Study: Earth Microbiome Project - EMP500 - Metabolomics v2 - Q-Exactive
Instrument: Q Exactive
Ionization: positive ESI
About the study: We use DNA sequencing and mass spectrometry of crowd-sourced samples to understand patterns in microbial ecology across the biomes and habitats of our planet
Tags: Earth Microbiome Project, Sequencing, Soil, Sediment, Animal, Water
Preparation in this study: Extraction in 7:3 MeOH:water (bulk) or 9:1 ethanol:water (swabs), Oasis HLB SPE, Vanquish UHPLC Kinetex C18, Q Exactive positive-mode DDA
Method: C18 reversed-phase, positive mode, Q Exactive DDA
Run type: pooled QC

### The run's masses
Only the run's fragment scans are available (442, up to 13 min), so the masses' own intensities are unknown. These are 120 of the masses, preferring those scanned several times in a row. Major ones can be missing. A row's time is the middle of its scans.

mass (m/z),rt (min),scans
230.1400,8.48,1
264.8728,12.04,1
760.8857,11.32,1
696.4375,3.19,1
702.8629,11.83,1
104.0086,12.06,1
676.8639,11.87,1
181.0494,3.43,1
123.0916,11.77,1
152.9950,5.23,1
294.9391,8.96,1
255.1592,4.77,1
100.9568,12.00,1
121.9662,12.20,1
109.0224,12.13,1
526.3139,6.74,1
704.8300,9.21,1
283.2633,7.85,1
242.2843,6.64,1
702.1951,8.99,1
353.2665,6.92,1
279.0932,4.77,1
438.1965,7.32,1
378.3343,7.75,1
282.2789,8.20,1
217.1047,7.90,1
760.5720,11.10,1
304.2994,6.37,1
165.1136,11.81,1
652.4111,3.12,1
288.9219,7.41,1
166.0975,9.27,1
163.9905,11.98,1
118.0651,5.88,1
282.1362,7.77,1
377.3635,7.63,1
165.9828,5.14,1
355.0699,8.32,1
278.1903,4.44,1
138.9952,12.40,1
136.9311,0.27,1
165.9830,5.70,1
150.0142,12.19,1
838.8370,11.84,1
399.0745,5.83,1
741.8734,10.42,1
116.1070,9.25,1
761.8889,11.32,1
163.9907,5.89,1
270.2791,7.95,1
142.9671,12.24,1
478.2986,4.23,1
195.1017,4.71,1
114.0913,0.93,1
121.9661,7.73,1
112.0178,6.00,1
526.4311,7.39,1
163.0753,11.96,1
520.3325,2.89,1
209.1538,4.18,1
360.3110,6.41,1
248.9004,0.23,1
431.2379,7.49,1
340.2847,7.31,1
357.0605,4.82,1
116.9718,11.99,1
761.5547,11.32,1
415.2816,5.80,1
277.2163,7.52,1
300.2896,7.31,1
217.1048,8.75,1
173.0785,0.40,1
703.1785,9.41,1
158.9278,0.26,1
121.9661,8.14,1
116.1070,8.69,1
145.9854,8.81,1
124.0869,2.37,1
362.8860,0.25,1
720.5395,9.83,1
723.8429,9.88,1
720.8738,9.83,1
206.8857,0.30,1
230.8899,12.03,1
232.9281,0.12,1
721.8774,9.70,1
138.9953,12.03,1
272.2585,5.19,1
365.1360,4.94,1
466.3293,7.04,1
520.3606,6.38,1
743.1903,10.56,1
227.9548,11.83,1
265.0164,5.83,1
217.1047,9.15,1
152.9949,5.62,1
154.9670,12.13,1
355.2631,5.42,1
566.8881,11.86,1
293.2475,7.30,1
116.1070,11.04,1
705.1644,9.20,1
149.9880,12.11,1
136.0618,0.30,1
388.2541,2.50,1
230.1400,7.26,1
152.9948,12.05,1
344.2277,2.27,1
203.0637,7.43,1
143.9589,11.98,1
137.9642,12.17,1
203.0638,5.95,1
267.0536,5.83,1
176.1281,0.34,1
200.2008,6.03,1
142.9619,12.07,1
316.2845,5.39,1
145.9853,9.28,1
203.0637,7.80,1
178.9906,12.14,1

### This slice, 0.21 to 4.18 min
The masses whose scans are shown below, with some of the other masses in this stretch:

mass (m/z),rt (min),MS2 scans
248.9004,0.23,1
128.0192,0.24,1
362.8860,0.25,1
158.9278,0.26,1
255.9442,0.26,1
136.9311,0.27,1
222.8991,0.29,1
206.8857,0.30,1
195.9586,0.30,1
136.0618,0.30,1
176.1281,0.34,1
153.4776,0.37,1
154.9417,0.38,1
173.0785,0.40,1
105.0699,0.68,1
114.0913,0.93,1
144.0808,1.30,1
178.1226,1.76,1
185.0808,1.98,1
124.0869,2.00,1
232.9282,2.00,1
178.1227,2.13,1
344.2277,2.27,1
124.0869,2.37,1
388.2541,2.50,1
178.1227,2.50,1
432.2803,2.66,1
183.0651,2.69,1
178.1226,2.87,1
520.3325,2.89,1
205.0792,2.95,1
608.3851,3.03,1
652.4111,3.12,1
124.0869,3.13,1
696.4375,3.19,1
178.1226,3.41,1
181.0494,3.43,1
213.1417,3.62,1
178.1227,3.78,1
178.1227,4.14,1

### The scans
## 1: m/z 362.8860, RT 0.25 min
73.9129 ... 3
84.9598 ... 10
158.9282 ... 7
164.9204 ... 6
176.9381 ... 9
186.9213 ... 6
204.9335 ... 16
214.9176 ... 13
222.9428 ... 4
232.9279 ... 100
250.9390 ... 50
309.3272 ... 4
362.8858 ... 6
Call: Reads as inorganic or metal-containing ion.

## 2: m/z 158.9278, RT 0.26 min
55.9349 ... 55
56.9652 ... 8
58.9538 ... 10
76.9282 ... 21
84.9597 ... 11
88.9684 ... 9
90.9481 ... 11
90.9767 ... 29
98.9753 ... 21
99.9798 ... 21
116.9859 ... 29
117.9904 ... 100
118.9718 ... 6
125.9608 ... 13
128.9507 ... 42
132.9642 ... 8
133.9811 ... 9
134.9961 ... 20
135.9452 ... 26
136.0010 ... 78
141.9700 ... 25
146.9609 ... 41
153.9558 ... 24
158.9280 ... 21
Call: Reads as inorganic or metal-containing ion.

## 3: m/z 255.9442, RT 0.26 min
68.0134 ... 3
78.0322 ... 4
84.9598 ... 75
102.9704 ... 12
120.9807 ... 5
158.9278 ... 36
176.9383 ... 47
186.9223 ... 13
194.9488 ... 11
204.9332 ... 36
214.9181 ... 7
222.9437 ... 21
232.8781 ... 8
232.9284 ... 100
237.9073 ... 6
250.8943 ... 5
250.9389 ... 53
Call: Reads as inorganic or metal-containing ion.

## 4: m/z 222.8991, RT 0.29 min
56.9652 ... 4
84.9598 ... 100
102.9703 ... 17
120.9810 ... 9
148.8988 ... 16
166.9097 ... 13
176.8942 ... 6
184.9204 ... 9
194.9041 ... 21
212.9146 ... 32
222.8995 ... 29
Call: Reads as inorganic or metal-containing ion.

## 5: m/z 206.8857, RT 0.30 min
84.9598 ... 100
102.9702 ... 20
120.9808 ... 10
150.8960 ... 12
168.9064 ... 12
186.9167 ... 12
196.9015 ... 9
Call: Reads as inorganic or metal-containing ion.

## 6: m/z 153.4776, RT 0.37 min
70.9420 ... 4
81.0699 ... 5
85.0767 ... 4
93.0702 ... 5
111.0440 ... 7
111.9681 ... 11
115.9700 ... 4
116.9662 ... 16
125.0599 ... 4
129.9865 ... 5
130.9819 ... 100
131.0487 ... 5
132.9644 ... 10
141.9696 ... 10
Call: No annotation.

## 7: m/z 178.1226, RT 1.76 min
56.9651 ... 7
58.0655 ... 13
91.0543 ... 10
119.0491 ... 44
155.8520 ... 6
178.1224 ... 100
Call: Likely formula C11H15NO ([M+H]+, ion C11H16NO+).
Fragment ions: 178.1224: C11H16NO+ precursor; 119.0491: C8H7O+ loss of C3H9N; 91.0543: C7H7+ loss of C4H9NO; 58.0655: C3H8N+

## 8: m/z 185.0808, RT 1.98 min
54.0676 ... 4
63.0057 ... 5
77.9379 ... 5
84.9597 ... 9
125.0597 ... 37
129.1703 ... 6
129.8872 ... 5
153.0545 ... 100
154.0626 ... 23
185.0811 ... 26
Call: [M+H]+ of C9H12O4; best candidate, uncertain: 3,4,5-Trimethoxyphenol, COc1cc(O)cc(OC)c1OC.
Chance of each structure for C9H12O4 [M+H]+: 3,4,5-Trimethoxyphenol, COc1cc(O)cc(OC)c1OC 55%; 2,4,6-Trimethoxyphenol, COc1cc(OC)c(O)c(OC)c1 7%; 2,4,5-trimethoxyphenol, COc1cc(OC)c(OC)cc1O 4%; something else 34%
Fragment ions: 185.0811: C9H13O4+ precursor; 154.0626: C8H10O3+•; 153.0545: C8H9O3+ loss of CH4O; 125.0597: C7H9O2+ loss of C2H4O2

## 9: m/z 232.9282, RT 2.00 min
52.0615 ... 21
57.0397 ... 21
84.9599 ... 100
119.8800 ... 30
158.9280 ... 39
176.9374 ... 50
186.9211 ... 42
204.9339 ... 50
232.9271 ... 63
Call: Reads as inorganic or metal-containing ion.

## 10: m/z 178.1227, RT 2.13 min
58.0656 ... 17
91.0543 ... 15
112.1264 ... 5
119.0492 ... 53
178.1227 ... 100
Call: The ion is C11H16NO+. Likely class: Benzene and substituted derivatives.
Chance of each structure for C11H16NO [M]+: (3-formylphenyl)methyl-trimethylazanium, C[N+](C)(C)Cc1cccc(C=O)c1 34%; (2-formylphenyl)methyl-trimethylazanium, C[N+](C)(C)Cc1ccccc1C=O 27%; trimethyl(phenacyl)azanium, C[N+](C)(C)CC(=O)c1ccccc1 16%; (4-formylphenyl)methyl-trimethylazanium, C[N+](C)(C)Cc1ccc(C=O)cc1 4%; something else 19%
Fragment ions: 178.1227: C11H16NO+ precursor; 119.0492: C8H7O+ loss of C3H9N; 91.0543: C7H7+ loss of C4H9NO; 58.0656: C3H8N+

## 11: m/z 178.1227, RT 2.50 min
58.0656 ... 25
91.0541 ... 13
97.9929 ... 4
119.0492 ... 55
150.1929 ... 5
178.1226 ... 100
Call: The ion is C11H16NO+. Likely class: Benzene and substituted derivatives.
Chance of each structure for C11H16NO [M]+: (3-formylphenyl)methyl-trimethylazanium, C[N+](C)(C)Cc1cccc(C=O)c1 34%; (2-formylphenyl)methyl-trimethylazanium, C[N+](C)(C)Cc1ccccc1C=O 27%; trimethyl(phenacyl)azanium, C[N+](C)(C)CC(=O)c1ccccc1 16%; (4-formylphenyl)methyl-trimethylazanium, C[N+](C)(C)Cc1ccc(C=O)cc1 4%; something else 19%
Fragment ions: 178.1226: C11H16NO+ precursor; 119.0492: C8H7O+ loss of C3H9N; 91.0541: C7H7+ loss of C4H9NO; 58.0656: C3H8N+

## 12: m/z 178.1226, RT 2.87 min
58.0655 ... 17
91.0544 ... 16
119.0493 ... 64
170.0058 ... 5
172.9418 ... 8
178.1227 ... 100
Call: The ion is C11H16NO+.
Chance of each structure for C11H16NO [M]+: (3-formylphenyl)methyl-trimethylazanium, C[N+](C)(C)Cc1cccc(C=O)c1 34%; (2-formylphenyl)methyl-trimethylazanium, C[N+](C)(C)Cc1ccccc1C=O 27%; trimethyl(phenacyl)azanium, C[N+](C)(C)CC(=O)c1ccccc1 16%; (4-formylphenyl)methyl-trimethylazanium, C[N+](C)(C)Cc1ccc(C=O)cc1 4%; something else 19%
Fragment ions: 178.1227: C11H16NO+ precursor; 119.0493: C8H7O+ loss of C3H9N; 91.0544: C7H7+ loss of C4H9NO; 58.0655: C3H8N+

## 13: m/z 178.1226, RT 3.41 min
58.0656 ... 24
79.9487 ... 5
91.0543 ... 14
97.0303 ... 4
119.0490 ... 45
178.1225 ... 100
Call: The ion is C11H16NO+. Likely class: Benzene and substituted derivatives.
Chance of each structure for C11H16NO [M]+: (3-formylphenyl)methyl-trimethylazanium, C[N+](C)(C)Cc1cccc(C=O)c1 34%; (2-formylphenyl)methyl-trimethylazanium, C[N+](C)(C)Cc1ccccc1C=O 27%; trimethyl(phenacyl)azanium, C[N+](C)(C)CC(=O)c1ccccc1 16%; (4-formylphenyl)methyl-trimethylazanium, C[N+](C)(C)Cc1ccc(C=O)cc1 4%; something else 19%
Fragment ions: 178.1225: C11H16NO+ precursor; 119.0490: C8H7O+ loss of C3H9N; 91.0543: C7H7+ loss of C4H9NO; 58.0656: C3H8N+

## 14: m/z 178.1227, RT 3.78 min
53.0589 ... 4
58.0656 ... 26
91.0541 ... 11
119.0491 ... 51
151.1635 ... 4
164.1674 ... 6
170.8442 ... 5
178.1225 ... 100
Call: The ion is C11H16NO+.
Chance of each structure for C11H16NO [M]+: (3-formylphenyl)methyl-trimethylazanium, C[N+](C)(C)Cc1cccc(C=O)c1 34%; (2-formylphenyl)methyl-trimethylazanium, C[N+](C)(C)Cc1ccccc1C=O 27%; trimethyl(phenacyl)azanium, C[N+](C)(C)CC(=O)c1ccccc1 16%; (4-formylphenyl)methyl-trimethylazanium, C[N+](C)(C)Cc1ccc(C=O)cc1 4%; something else 19%
Fragment ions: 178.1225: C11H16NO+ precursor; 119.0491: C8H7O+ loss of C3H9N; 91.0541: C7H7+ loss of C4H9NO; 58.0656: C3H8N+

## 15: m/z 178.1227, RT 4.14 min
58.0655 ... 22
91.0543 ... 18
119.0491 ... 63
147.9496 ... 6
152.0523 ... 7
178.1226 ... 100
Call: The ion is C11H16NO+.
Chance of each structure for C11H16NO [M]+: (3-formylphenyl)methyl-trimethylazanium, C[N+](C)(C)Cc1cccc(C=O)c1 34%; (2-formylphenyl)methyl-trimethylazanium, C[N+](C)(C)Cc1ccccc1C=O 27%; trimethyl(phenacyl)azanium, C[N+](C)(C)CC(=O)c1ccccc1 16%; (4-formylphenyl)methyl-trimethylazanium, C[N+](C)(C)Cc1ccc(C=O)cc1 4%; something else 19%
Fragment ions: 178.1226: C11H16NO+ precursor; 119.0491: C8H7O+ loss of C3H9N; 91.0543: C7H7+ loss of C4H9NO; 58.0655: C3H8N+

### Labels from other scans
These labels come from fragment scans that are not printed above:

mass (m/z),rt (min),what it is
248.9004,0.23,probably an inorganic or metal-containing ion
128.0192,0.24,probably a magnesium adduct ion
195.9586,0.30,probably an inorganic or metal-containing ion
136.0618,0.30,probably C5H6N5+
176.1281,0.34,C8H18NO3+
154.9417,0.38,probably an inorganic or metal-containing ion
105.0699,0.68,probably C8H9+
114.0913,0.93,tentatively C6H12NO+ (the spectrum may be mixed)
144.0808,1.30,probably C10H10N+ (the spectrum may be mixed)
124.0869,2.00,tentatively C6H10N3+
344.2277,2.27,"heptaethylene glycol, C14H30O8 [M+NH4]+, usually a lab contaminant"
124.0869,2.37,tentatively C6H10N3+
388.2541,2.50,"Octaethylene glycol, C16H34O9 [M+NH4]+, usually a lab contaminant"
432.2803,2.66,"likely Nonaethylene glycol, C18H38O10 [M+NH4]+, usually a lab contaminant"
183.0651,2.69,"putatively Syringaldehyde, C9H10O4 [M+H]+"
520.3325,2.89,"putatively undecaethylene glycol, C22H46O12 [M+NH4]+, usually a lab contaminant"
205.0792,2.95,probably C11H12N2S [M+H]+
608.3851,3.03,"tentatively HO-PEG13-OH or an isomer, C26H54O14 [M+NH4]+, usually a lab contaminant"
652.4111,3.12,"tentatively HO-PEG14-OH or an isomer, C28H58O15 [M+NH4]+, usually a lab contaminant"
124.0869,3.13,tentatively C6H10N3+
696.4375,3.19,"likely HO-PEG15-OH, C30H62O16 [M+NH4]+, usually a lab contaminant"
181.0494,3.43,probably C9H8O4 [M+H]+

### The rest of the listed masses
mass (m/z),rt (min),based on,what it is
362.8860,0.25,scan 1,probably an inorganic or metal-containing ion
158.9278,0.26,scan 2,probably an inorganic or metal-containing ion
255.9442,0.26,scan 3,probably an inorganic or metal-containing ion
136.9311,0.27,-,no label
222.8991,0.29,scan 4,probably an inorganic or metal-containing ion
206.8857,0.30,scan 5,probably an inorganic or metal-containing ion
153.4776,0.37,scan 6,no label
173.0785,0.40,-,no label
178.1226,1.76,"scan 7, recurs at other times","probably C11H15NO [M+H]+ (perhaps background, or a peak's tail)"
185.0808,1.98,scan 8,"tentatively 3,4,5-Trimethoxyphenol, C9H12O4 [M+H]+"
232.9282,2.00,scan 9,probably an inorganic or metal-containing ion
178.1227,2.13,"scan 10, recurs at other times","C11H16NO+ (perhaps background, or a peak's tail)"
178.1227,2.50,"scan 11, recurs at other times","C11H16NO+ (perhaps background, or a peak's tail)"
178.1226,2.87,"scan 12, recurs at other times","C11H16NO+ (perhaps background, or a peak's tail)"
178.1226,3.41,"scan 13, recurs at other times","C11H16NO+ (perhaps background, or a peak's tail)"
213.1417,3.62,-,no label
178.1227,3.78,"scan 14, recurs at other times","C11H16NO+ (perhaps background, or a peak's tail)"
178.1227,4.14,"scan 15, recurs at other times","C11H16NO+ (perhaps background, or a peak's tail)"